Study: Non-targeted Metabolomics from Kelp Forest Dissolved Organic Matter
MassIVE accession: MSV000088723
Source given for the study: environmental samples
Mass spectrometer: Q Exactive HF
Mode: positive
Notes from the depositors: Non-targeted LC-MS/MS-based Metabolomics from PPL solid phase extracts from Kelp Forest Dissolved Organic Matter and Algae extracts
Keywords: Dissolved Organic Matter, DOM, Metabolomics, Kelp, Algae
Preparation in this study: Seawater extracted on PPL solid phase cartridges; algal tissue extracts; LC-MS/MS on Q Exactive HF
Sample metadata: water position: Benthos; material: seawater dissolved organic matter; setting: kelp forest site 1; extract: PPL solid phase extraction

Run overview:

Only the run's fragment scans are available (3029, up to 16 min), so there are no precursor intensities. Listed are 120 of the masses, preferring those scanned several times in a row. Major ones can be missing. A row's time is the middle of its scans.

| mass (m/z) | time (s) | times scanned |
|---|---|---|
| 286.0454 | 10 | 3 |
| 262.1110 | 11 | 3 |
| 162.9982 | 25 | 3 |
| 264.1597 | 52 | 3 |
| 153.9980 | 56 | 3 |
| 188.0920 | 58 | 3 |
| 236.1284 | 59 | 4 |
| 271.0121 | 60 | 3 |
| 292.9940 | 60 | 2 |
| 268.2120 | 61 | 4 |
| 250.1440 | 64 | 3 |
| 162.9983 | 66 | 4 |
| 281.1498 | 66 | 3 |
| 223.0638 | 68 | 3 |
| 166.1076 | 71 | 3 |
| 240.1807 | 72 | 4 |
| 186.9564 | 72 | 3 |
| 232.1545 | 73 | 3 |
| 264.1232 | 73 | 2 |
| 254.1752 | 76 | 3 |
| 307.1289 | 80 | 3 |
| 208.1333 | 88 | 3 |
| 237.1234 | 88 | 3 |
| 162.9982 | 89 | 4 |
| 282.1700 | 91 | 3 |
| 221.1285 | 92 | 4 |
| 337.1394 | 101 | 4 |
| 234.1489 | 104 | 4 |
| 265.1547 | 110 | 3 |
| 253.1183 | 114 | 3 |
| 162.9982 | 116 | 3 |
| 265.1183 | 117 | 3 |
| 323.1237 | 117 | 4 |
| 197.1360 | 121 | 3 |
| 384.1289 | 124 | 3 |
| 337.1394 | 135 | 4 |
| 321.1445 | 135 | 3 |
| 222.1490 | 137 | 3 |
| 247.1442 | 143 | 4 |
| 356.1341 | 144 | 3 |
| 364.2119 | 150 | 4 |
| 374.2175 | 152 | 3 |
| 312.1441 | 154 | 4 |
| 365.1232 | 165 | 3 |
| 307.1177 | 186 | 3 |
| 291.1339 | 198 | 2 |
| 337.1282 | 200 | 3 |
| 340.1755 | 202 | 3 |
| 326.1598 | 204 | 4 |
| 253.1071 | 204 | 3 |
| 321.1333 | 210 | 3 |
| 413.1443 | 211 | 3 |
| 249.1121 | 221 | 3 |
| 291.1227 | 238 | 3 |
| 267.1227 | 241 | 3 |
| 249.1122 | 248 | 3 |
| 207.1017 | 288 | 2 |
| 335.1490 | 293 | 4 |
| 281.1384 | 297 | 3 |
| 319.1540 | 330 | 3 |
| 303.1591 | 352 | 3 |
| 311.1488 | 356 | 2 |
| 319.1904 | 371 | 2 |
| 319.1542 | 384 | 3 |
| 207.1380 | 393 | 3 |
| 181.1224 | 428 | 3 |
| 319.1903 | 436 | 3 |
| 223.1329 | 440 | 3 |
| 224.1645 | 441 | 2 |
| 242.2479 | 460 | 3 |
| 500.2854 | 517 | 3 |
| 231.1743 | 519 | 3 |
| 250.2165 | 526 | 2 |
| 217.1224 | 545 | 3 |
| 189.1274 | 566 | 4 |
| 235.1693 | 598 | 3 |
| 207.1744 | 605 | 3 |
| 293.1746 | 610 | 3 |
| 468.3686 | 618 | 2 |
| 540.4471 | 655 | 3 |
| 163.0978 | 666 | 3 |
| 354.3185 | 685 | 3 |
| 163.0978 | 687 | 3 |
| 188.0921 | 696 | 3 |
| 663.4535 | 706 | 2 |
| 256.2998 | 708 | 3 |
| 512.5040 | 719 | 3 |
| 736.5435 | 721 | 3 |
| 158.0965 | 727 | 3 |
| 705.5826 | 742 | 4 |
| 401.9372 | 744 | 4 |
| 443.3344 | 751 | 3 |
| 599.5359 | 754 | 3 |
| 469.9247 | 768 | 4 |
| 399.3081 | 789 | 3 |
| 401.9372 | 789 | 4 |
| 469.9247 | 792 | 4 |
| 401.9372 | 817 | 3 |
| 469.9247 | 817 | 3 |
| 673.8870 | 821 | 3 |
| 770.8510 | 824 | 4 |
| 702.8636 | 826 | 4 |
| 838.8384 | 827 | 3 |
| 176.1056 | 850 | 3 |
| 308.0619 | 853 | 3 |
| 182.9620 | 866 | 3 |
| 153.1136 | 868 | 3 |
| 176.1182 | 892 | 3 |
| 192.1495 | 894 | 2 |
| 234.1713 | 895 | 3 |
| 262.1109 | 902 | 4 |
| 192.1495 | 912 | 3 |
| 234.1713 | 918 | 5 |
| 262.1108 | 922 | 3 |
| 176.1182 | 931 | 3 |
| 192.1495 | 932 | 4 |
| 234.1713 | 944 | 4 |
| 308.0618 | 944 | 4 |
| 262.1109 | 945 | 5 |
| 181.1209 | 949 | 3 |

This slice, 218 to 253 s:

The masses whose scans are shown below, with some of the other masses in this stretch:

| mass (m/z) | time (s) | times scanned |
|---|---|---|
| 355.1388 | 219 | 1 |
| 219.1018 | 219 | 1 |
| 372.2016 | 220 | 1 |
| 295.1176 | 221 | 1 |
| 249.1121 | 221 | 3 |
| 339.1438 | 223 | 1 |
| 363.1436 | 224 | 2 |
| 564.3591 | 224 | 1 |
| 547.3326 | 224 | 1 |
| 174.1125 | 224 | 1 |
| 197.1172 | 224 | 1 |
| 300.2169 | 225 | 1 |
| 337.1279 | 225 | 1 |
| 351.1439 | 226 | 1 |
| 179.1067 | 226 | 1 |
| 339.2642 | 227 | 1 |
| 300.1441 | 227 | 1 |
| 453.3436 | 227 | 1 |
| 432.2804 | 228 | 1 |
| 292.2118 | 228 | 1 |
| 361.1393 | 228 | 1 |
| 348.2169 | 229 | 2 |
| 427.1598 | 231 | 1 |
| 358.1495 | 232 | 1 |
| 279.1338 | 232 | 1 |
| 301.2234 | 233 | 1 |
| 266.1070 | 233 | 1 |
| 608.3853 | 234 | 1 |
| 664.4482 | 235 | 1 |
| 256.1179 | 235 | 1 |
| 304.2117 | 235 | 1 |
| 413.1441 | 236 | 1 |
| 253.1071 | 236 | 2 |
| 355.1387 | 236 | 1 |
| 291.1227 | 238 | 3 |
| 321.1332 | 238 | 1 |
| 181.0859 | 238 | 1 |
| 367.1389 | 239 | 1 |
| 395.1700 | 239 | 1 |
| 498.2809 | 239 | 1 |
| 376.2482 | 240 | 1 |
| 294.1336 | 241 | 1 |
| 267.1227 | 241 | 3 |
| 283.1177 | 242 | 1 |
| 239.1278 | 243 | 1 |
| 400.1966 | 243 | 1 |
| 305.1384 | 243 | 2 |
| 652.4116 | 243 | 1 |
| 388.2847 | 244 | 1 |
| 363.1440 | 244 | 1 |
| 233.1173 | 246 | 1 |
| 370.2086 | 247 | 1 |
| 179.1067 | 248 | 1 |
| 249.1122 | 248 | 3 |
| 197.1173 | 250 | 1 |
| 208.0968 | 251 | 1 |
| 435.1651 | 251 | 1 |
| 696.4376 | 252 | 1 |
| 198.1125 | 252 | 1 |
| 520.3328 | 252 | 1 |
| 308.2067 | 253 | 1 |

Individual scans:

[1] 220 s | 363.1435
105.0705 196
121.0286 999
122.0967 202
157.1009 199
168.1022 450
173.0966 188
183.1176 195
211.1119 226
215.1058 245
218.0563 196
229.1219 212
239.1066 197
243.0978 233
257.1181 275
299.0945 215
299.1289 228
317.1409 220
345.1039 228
Neutral losses: CH2O2 + H2O to 299.1289. Fragments with one fitting formula: 122.0967 C8H12N+, 105.0705 C8H9+.

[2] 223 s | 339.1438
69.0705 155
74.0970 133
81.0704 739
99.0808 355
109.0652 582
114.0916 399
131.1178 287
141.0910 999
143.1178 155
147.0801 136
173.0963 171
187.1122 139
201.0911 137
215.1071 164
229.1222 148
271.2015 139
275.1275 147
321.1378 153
Ion C17H23O7+, likely [M+H]+ of C17H22O7; structure open.
Peaks: 69.0705: C5H9+; 81.0704: C6H9+; 99.0808: C6H11O+; 109.0652: C7H9O+; 141.0910: C8H13O2+; 147.0801: C10H11O+; 173.0963: C12H13O+; 187.1122: C13H15O+; 201.0911: C13H13O2+; 215.1071: C14H15O2+; 229.1222: C15H17O2+; 275.1275: C16H19O4+ (CH2O2 + H2O lost)

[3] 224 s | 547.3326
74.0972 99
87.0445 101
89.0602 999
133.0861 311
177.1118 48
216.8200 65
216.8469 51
[M+H]+ of C24H50O13, probably dodecaethylene glycol, OCCOCCOCCOCCOCCOCCOCCOCCOCCOCCOCCOCCO.
Chance of each structure for C24H50O13 [M+H]+: 0.82 dodecaethylene glycol, OCCOCCOCCOCCOCCOCCOCCOCCOCCOCCOCCOCCO; 0.18 other
Peaks: 87.0445: C4H7O2+; 89.0602: C4H9O2+ (piece *CCOCCO); 133.0861: C6H13O3+ (piece *CCOCCOCCO); 177.1118: C8H17O4+ (piece *CCOCCOCCOCCO)

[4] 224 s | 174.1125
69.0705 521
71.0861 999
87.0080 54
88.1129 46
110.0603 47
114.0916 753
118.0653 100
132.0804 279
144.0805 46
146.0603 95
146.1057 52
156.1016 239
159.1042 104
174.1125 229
Ion C8H16NO3+, likely [M+H]+ of C8H15NO3; structure open.
Chance of each structure for C8H15NO3 [M+H]+: 0.08 3-(3-methylbutylamino)-3-oxopropanoic acid, CC(C)CCNC(=O)CC(=O)O; 0.07 3-(2-methylbutylamino)-3-oxopropanoic acid, CCC(C)CNC(=O)CC(=O)O; 0.85 other
Peaks: 69.0705: C5H9+; 71.0861: C5H11+; 87.0080: C3H3O3+ (C5H13N lost); 88.1129: C5H14N+ (C3H2O3 lost); 110.0603: C6H8NO+; 114.0916: C6H12NO+ (C2H4O2 lost); 156.1016: C8H14NO2+ (H2O lost); 174.1125: C8H16NO3+ precursor

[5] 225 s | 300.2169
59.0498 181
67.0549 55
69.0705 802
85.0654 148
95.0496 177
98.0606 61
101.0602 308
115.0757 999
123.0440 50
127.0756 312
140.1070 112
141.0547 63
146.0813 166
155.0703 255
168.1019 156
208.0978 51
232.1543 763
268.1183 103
Best ion formula, uncertain: C16H30NO4+.
Peaks: 59.0498: C3H7O+; 67.0549: C5H7+; 69.0705: C5H9+; 85.0654: C5H9O+; 95.0496: C6H7O+; 98.0606: C5H8NO+; 101.0602: C5H9O2+; 115.0757: C6H11O2+; 123.0440: C7H7O2+; 127.0756: C7H11O2+; 140.1070: C8H14NO+; 141.0547: C7H9O3+; 146.0813: C6H12NO3+; 155.0703: C8H11O3+; 168.1019: C9H14NO2+; 232.1543: C11H22NO4+ (C5H8 lost)

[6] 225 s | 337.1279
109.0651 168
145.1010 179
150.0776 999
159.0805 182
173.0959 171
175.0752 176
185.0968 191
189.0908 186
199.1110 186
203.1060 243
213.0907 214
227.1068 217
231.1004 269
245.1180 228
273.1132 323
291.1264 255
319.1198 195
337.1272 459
Ion formula C17H21O7+; adduct and structure open. A better scan would help confirm this.
Peaks: 109.0651: C7H9O+; 145.1010: C11H13+; 159.0805: C11H11O+; 173.0959: C12H13O+; 175.0752: C11H11O2+; 185.0968: C13H13O+; 189.0908: C12H13O2+; 213.0907: C14H13O2+; 227.1068: C15H15O2+; 245.1180: C15H17O3+ (C2H4O4 lost); 273.1132: C16H17O4+ (CH2O2 + H2O lost); 337.1272: C17H21O7+ precursor

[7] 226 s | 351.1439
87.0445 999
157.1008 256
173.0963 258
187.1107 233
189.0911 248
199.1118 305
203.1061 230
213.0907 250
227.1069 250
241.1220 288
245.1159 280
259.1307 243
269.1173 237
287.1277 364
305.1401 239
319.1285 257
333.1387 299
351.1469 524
Neutral losses: CH2O2 to 305.1401, CH2O2 + H2O to 287.1277, C6H10O5 to 189.0911. Fragments with one fitting formula: 87.0445 C4H7O2+.

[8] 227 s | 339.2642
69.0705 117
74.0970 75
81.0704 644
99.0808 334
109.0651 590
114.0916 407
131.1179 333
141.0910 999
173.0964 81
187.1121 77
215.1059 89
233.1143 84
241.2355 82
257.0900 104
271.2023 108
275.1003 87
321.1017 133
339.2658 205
Best ion formula, uncertain: C19H35N2O3+.
Peaks: 69.0705: C5H9+; 74.0970: C4H12N+; 81.0704: C6H9+; 99.0808: C6H11O+; 109.0651: C7H9O+; 114.0916: C6H12NO+; 131.1179: C6H15N2O+; 141.0910: C8H13O2+; 173.0964: C12H13O+; 271.2023: C14H27N2O3+ (C5H8 lost); 339.2658: C19H35N2O3+ precursor

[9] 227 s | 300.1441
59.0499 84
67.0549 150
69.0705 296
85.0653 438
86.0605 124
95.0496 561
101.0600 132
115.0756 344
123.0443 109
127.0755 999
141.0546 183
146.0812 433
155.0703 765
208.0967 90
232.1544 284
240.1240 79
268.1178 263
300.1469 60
Ion formula C14H22NO6+; adduct and structure open.
Peaks: 59.0499: C3H7O+; 67.0549: C5H7+; 69.0705: C5H9+; 85.0653: C5H9O+; 86.0605: C4H8NO+; 95.0496: C6H7O+; 101.0600: C5H9O2+; 115.0756: C6H11O2+; 123.0443: C7H7O2+; 127.0755: C7H11O2+; 141.0546: C7H9O3+; 146.0812: C6H12NO3+; 155.0703: C8H11O3+; 208.0967: C11H14NO3+ (C3H8O3 lost); 240.1240: C12H18NO4+ (C2H4O2 lost); 268.1178: C13H18NO5+ (CH4O lost); 300.1469: C14H22NO6+ precursor

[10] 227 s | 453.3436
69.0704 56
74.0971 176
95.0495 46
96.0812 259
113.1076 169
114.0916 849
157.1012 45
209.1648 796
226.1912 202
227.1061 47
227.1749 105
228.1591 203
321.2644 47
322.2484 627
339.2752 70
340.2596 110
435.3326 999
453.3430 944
Ion formula C24H45N4O4+; adduct and structure open. Class: Lactams.
Peaks: 69.0704: C5H9+; 74.0971: C4H12N+; 95.0495: C6H7O+; 96.0812: C6H10N+; 113.1076: C6H13N2+; 114.0916: C6H12NO+; 157.1012: C12H13+; 209.1648: C12H21N2O+; 226.1912: C12H24N3O+; 228.1591: C12H22NO3+; 340.2596: C18H34N3O3+; 453.3430: C24H45N4O4+ precursor

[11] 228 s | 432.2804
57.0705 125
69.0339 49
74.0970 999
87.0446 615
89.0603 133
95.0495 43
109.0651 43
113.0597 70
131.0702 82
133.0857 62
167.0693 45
Best ion formula, uncertain: C18H42NO10+.
Peaks: 57.0705: C4H9+; 69.0339: C4H5O+; 87.0446: C4H7O2+; 89.0603: C4H9O2+; 95.0495: C6H7O+; 109.0651: C7H9O+; 113.0597: C6H9O2+; 131.0702: C6H11O3+; 133.0857: C6H13O3+

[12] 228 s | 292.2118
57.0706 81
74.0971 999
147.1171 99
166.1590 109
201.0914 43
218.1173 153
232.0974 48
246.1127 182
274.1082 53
Best ion formula, uncertain: C14H30NO5+. Another ion of the same compound would help confirm this.
Peaks: 57.0706: C4H9+; 74.0971: C4H12N+; 147.1171: C11H15+; 166.1590: C11H20N+

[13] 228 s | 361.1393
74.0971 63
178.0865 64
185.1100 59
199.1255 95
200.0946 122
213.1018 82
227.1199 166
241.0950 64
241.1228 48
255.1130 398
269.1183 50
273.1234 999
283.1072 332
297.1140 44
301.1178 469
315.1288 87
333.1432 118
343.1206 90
Ion C18H21N2O6+, likely [M+H]+ of C18H20N2O6; structure open.
Chance of each structure for C18H20N2O6 [M+H]+: 0.09 CC1=C(CCC(=O)O)C(=Cc2[nH]c(C=O)c(C)c2CCC(=O)O)NC1=O (in silico); 0.03 Cc1c(-c2[nH]c(C=O)c(CCC(=O)O)c2C)[nH]c(C=O)c1CCC(=O)O (in silico); 0.03 Cc1c(C=O)[nH]c(-c2[nH]c(C=O)c(C)c2CCC(=O)O)c1CCC(=O)O (in silico); 0.85 other
Peaks: 74.0971: C4H12N+; 178.0865: C10H12NO2+; 200.0946: C12H12N2O+•; 213.1018: C13H13N2O+; 241.1228: C16H17O2+; 255.1130: C15H15N2O2+; 269.1183: C17H17O3+ (CH4N2O3 lost); 273.1234: C15H17N2O3+ (C3H4O3 lost)

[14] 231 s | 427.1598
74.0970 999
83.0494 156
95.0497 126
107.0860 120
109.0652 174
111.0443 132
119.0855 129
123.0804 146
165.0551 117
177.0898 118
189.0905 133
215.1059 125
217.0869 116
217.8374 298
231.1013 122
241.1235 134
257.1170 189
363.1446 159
Best ion formula, uncertain: C20H27O10+. Another ion of the same compound would help confirm this.
Peaks: 83.0494: C5H7O+; 95.0497: C6H7O+; 107.0860: C8H11+; 109.0652: C7H9O+; 111.0443: C6H7O2+; 119.0855: C9H11+; 123.0804: C8H11O+; 165.0551: C9H9O3+; 189.0905: C12H13O2+; 217.0869: C13H13O3+; 231.1013: C14H15O3+; 241.1235: C16H17O2+; 257.1170: C16H17O3+; 363.1446: C19H23O7+ (CH2O2 + H2O lost)

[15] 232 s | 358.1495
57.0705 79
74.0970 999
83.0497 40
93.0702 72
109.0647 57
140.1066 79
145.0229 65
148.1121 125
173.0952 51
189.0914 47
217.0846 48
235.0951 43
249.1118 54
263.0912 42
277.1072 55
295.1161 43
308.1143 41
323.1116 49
Best ion formula, uncertain: C16H24NO8+. Another ion of the same compound would help confirm this.
Peaks: 57.0705: C4H9+; 74.0970: C4H12N+; 83.0497: C5H7O+; 93.0702: C7H9+; 109.0647: C7H9O+; 140.1066: C8H14NO+; 148.1121: C10H14N+; 189.0914: C12H13O2+; 249.1118: C14H17O4+; 263.0912: C14H15O5+; 277.1072: C15H17O5+; 308.1143: C15H18NO6+

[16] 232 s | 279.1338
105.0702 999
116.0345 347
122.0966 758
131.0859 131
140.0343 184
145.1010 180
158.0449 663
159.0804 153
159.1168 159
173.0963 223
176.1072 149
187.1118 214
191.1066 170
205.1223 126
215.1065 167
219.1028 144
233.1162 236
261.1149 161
Ranked ion formulas (unconfirmed): C14H19N2O4+ 0.58. Top candidate: [M+H]+ of C14H18N2O4. Assuming C14H19N2O4+: fragment formulas: 219.1028 C13H15O3+, 205.1223 C13H17O2+, 191.1066 C12H15O2+, 187.1118 C13H15O+, 176.1072 C11H14NO+, 173.0963 C12H13O+, 159.1168 C12H15+, 159.0804 C11H11O+, 158.0449 C6H8NO4+, 145.1010 C11H13+, 140.0343 C6H6NO3+, 131.0859 C10H11+, 122.0966 C8H12N+, 116.0345 C4H6NO3+, 105.0702 C8H9+.

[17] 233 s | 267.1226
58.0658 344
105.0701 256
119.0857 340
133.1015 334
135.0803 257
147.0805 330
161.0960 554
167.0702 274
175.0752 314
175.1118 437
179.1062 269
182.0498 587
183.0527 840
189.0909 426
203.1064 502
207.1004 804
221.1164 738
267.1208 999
Neutral losses: CH2O2 + H2O to 203.1064, C5H8O4 to 135.0803, C6H10O5 to 105.0701. Fragments with one fitting formula: 161.0960 C11H13O+, 147.0805 C10H11O+, 135.0803 C9H11O+, 133.1015 C10H13+, 119.0857 C9H11+, 105.0701 C8H9+.

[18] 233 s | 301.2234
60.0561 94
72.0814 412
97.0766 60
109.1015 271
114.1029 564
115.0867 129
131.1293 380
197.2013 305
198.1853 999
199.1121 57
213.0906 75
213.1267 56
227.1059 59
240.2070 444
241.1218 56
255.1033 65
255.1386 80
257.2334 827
Neutral losses: CO2 to 257.2334. Ranked ion formulas (unconfirmed): C14H29N4O3+ 0.64. Top candidate: [M+H]+ of C14H28N4O3. Assuming C14H29N4O3+: assigned ions: 257.2334 C13H29N4O+, 240.2070 C13H26N3O+, 198.1853 C12H24NO+, 197.2013 C12H25N2+, 131.1293 C5H15N4+, 115.0867 C5H11N2O+, 114.1029 C5H12N3+, 109.1015 C8H13+, 97.0766 C5H9N2+, 72.0814 C4H10N+.

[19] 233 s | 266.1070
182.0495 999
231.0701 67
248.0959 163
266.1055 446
[M+H]+ of C11H15N5OS, probably CSc1nc(NCC=C(C)CO)c2[nH]cnc2n1.
Chance of each structure for C11H15N5OS [M+H]+: 0.80 CSc1nc(NCC=C(C)CO)c2[nH]cnc2n1; 0.20 other
Peaks: 182.0495: C6H8N5S+ (piece *Nc1nc(SC)nc2nc[nH]c12); 231.0701: C11H11N4S+ (H2O + NH3 lost); 266.1055: C11H16N5OS+ precursor

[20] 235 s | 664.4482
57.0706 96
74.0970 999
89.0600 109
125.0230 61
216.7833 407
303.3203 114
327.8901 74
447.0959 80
Fragments with one fitting formula: 89.0600 C4H9O2+, 74.0970 C4H12N+.

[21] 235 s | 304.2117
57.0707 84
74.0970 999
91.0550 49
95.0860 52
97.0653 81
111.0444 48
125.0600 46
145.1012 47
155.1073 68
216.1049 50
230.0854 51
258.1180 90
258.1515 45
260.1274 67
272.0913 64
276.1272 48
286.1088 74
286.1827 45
Fragments with one fitting formula: 155.1073 C9H15O2+, 97.0653 C6H9O+, 95.0860 C7H11+, 74.0970 C4H12N+. Ranked ion formulas (unconfirmed): C15H30NO5+ 0.49.

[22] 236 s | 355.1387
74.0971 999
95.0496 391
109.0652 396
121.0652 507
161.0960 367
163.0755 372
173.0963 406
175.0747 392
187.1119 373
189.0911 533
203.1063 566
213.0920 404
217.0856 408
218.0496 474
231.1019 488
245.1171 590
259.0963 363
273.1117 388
Ion C17H23O8+, likely [M+H]+ of C17H22O8; structure open.
Peaks: 95.0496: C6H7O+; 109.0652: C7H9O+; 121.0652: C8H9O+; 161.0960: C11H13O+; 163.0755: C10H11O2+; 173.0963: C12H13O+; 187.1119: C13H15O+; 189.0911: C12H13O2+; 203.1063: C13H15O2+; 213.0920: C14H13O2+; 217.0856: C13H13O3+; 231.1019: C14H15O3+; 245.1171: C15H17O3+; 259.0963: C15H15O4+

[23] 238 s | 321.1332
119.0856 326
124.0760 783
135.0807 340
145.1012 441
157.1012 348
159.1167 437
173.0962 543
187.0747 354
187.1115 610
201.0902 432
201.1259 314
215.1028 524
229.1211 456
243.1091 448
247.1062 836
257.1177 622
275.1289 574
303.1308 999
Neutral losses: CH2O2 to 275.1289, CH2O2 + H2O to 257.1177, C6H8O6 to 145.1012. Fragments with one fitting formula: 173.0962 C12H13O+, 159.1167 C12H15+, 157.1012 C12H13+, 145.1012 C11H13+, 135.0807 C9H11O+, 124.0760 C7H10NO+, 119.0856 C9H11+.

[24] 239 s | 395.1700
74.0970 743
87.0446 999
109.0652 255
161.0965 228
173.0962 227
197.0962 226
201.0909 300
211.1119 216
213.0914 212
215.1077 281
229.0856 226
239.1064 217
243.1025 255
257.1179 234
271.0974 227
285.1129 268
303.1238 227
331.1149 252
Ion C20H27O8+, likely [M+H]+ of C20H26O8; structure open.
Peaks: 87.0446: C4H7O2+; 109.0652: C7H9O+; 161.0965: C11H13O+; 173.0962: C12H13O+; 197.0962: C14H13O+; 201.0909: C13H13O2+; 211.1119: C15H15O+; 213.0914: C14H13O2+; 215.1077: C14H15O2+; 229.0856: C14H13O3+; 243.1025: C15H15O3+; 257.1179: C16H17O3+; 285.1129: C17H17O4+; 303.1238: C17H19O5+ (C3H8O3 lost)

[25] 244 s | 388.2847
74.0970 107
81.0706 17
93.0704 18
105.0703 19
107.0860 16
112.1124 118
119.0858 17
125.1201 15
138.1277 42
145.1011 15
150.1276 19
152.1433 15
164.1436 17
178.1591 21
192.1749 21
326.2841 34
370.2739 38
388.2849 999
Ion formula C24H38NO3+; adduct and structure open.
Peaks: 74.0970: C4H12N+; 81.0706: C6H9+; 93.0704: C7H9+; 105.0703: C8H9+; 107.0860: C8H11+; 112.1124: C7H14N+; 119.0858: C9H11+; 138.1277: C9H16N+; 145.1011: C11H13+; 150.1276: C10H16N+; 152.1433: C10H18N+; 164.1436: C11H18N+; 178.1591: C12H20N+; 192.1749: C13H22N+; 326.2841: C23H36N+ (CH2O3 lost); 370.2739: C24H36NO2+ (H2O lost); 388.2849: C24H38NO3+ precursor

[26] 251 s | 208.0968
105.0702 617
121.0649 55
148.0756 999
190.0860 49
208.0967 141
Ion C11H14NO3+, likely [M+H]+ of C11H13NO3; structure open.
Chance of each structure for C11H13NO3 [M+H]+: 0.22 methyl 2-oxo-2-(2-phenylethylamino)acetate, COC(=O)C(=O)NCCc1ccccc1; 0.14 3-oxo-3-(2-phenylethylamino)propanoic acid, O=C(O)CC(=O)NCCc1ccccc1 (in silico); 0.64 other
Peaks: 105.0702: C8H9+; 121.0649: C8H9O+ (C3H5NO2 lost); 148.0756: C9H10NO+ (C2H4O2 lost); 190.0860: C11H12NO2+ (H2O lost); 208.0967: C11H14NO3+ precursor

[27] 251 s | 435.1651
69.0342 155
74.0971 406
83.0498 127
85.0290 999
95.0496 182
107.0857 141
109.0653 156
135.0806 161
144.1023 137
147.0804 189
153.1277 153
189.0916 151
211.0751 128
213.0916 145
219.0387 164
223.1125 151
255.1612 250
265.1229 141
Best ion formula, uncertain: C22H27O9+.
Peaks: 69.0342: C4H5O+; 83.0498: C5H7O+; 85.0290: C4H5O2+; 95.0496: C6H7O+; 107.0857: C8H11+; 109.0653: C7H9O+; 135.0806: C9H11O+; 147.0804: C10H11O+; 153.1277: C10H17O+; 189.0916: C12H13O2+; 211.0751: C14H11O2+; 213.0916: C14H13O2+; 223.1125: C16H15O+; 265.1229: C18H17O2+

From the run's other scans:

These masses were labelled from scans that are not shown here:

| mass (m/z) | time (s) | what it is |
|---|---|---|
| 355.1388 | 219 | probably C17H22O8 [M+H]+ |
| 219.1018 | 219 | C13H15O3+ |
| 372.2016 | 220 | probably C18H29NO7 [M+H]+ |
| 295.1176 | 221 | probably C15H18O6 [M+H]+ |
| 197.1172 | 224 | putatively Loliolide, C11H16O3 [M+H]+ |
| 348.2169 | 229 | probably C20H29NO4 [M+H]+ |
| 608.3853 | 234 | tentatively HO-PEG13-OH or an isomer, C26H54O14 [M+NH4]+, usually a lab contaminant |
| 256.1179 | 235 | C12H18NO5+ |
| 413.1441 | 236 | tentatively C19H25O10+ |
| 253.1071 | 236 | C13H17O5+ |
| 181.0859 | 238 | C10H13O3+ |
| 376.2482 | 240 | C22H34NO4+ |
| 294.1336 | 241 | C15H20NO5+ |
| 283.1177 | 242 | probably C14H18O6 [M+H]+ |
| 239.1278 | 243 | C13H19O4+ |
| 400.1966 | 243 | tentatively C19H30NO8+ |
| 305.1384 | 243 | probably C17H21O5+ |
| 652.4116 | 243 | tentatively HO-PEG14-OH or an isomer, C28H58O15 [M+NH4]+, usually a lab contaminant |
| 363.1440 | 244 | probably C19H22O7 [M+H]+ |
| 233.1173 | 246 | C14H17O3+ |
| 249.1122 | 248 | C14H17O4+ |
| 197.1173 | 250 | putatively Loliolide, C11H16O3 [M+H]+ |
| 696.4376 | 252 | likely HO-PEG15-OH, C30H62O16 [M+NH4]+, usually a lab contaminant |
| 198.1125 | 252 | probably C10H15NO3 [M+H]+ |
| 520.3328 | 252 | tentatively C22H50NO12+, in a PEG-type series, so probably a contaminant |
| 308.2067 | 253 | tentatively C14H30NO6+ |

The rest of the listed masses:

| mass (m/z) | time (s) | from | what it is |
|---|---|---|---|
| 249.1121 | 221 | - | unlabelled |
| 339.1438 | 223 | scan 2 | probably C17H22O7 [M+H]+ |
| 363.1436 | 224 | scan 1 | unlabelled |
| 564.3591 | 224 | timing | probably [M+NH4]+ of the molecule that gives 547.3326 (likely dodecaethylene glycol), usually a lab contaminant |
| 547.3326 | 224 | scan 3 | likely dodecaethylene glycol, C24H50O13 [M+H]+, usually a lab contaminant |
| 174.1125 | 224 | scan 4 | probably C8H15NO3 [M+H]+ |
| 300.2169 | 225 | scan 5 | tentatively C16H30NO4+ |
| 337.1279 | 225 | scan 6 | probably C17H21O7+ |
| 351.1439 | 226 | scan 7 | unlabelled |
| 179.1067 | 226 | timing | probably [M+H-H2O]+ of the molecule that gives 197.1172 (putatively Loliolide) |
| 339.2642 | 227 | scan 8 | tentatively C19H35N2O3+ |
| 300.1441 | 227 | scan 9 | C14H22NO6+ |
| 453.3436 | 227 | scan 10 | C24H45N4O4+ |
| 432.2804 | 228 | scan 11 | tentatively C18H42NO10+ |
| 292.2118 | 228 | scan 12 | tentatively C14H30NO5+ |
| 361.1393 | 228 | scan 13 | probably C18H20N2O6 [M+H]+ |
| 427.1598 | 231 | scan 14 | tentatively C20H27O10+ |
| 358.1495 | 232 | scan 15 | tentatively C16H24NO8+ |
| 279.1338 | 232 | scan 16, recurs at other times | unlabelled (perhaps background, or a peak's tail) |
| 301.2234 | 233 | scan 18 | unlabelled |
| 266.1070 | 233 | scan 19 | likely CSc1nc(NCC=C(C)CO)c2[nH]cnc2n1, C11H15N5OS [M+H]+ |
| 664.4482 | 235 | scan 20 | unlabelled |
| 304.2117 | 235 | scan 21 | unlabelled |
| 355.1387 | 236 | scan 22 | probably C17H22O8 [M+H]+ |
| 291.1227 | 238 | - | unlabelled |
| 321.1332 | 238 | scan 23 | unlabelled |
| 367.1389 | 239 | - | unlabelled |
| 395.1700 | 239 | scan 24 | probably C20H26O8 [M+H]+ |
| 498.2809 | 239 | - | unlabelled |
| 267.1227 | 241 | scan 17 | unlabelled |
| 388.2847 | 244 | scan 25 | C24H38NO3+ |
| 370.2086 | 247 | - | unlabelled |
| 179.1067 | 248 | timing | probably [M+H-H2O]+ of the molecule that gives 197.1173 (putatively Loliolide) |
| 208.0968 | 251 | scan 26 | probably C11H13NO3 [M+H]+ |
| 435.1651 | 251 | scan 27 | tentatively C22H27O9+ |

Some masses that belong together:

- At 224 s, 2 masses probably come from one molecule, likely dodecaethylene glycol (C24H50O13), usually a lab contaminant: 547.3326 [M+H]+ and 564.3591 [M+NH4]+.
- At 224 s, 2 masses probably come from one molecule, putatively Loliolide (C11H16O3): 197.1172 [M+H]+ and 179.1067 [M+H-H2O]+.
- At 250 s, 2 masses probably come from one molecule, putatively Loliolide (C11H16O3): 197.1173 [M+H]+ and 179.1067 [M+H-H2O]+.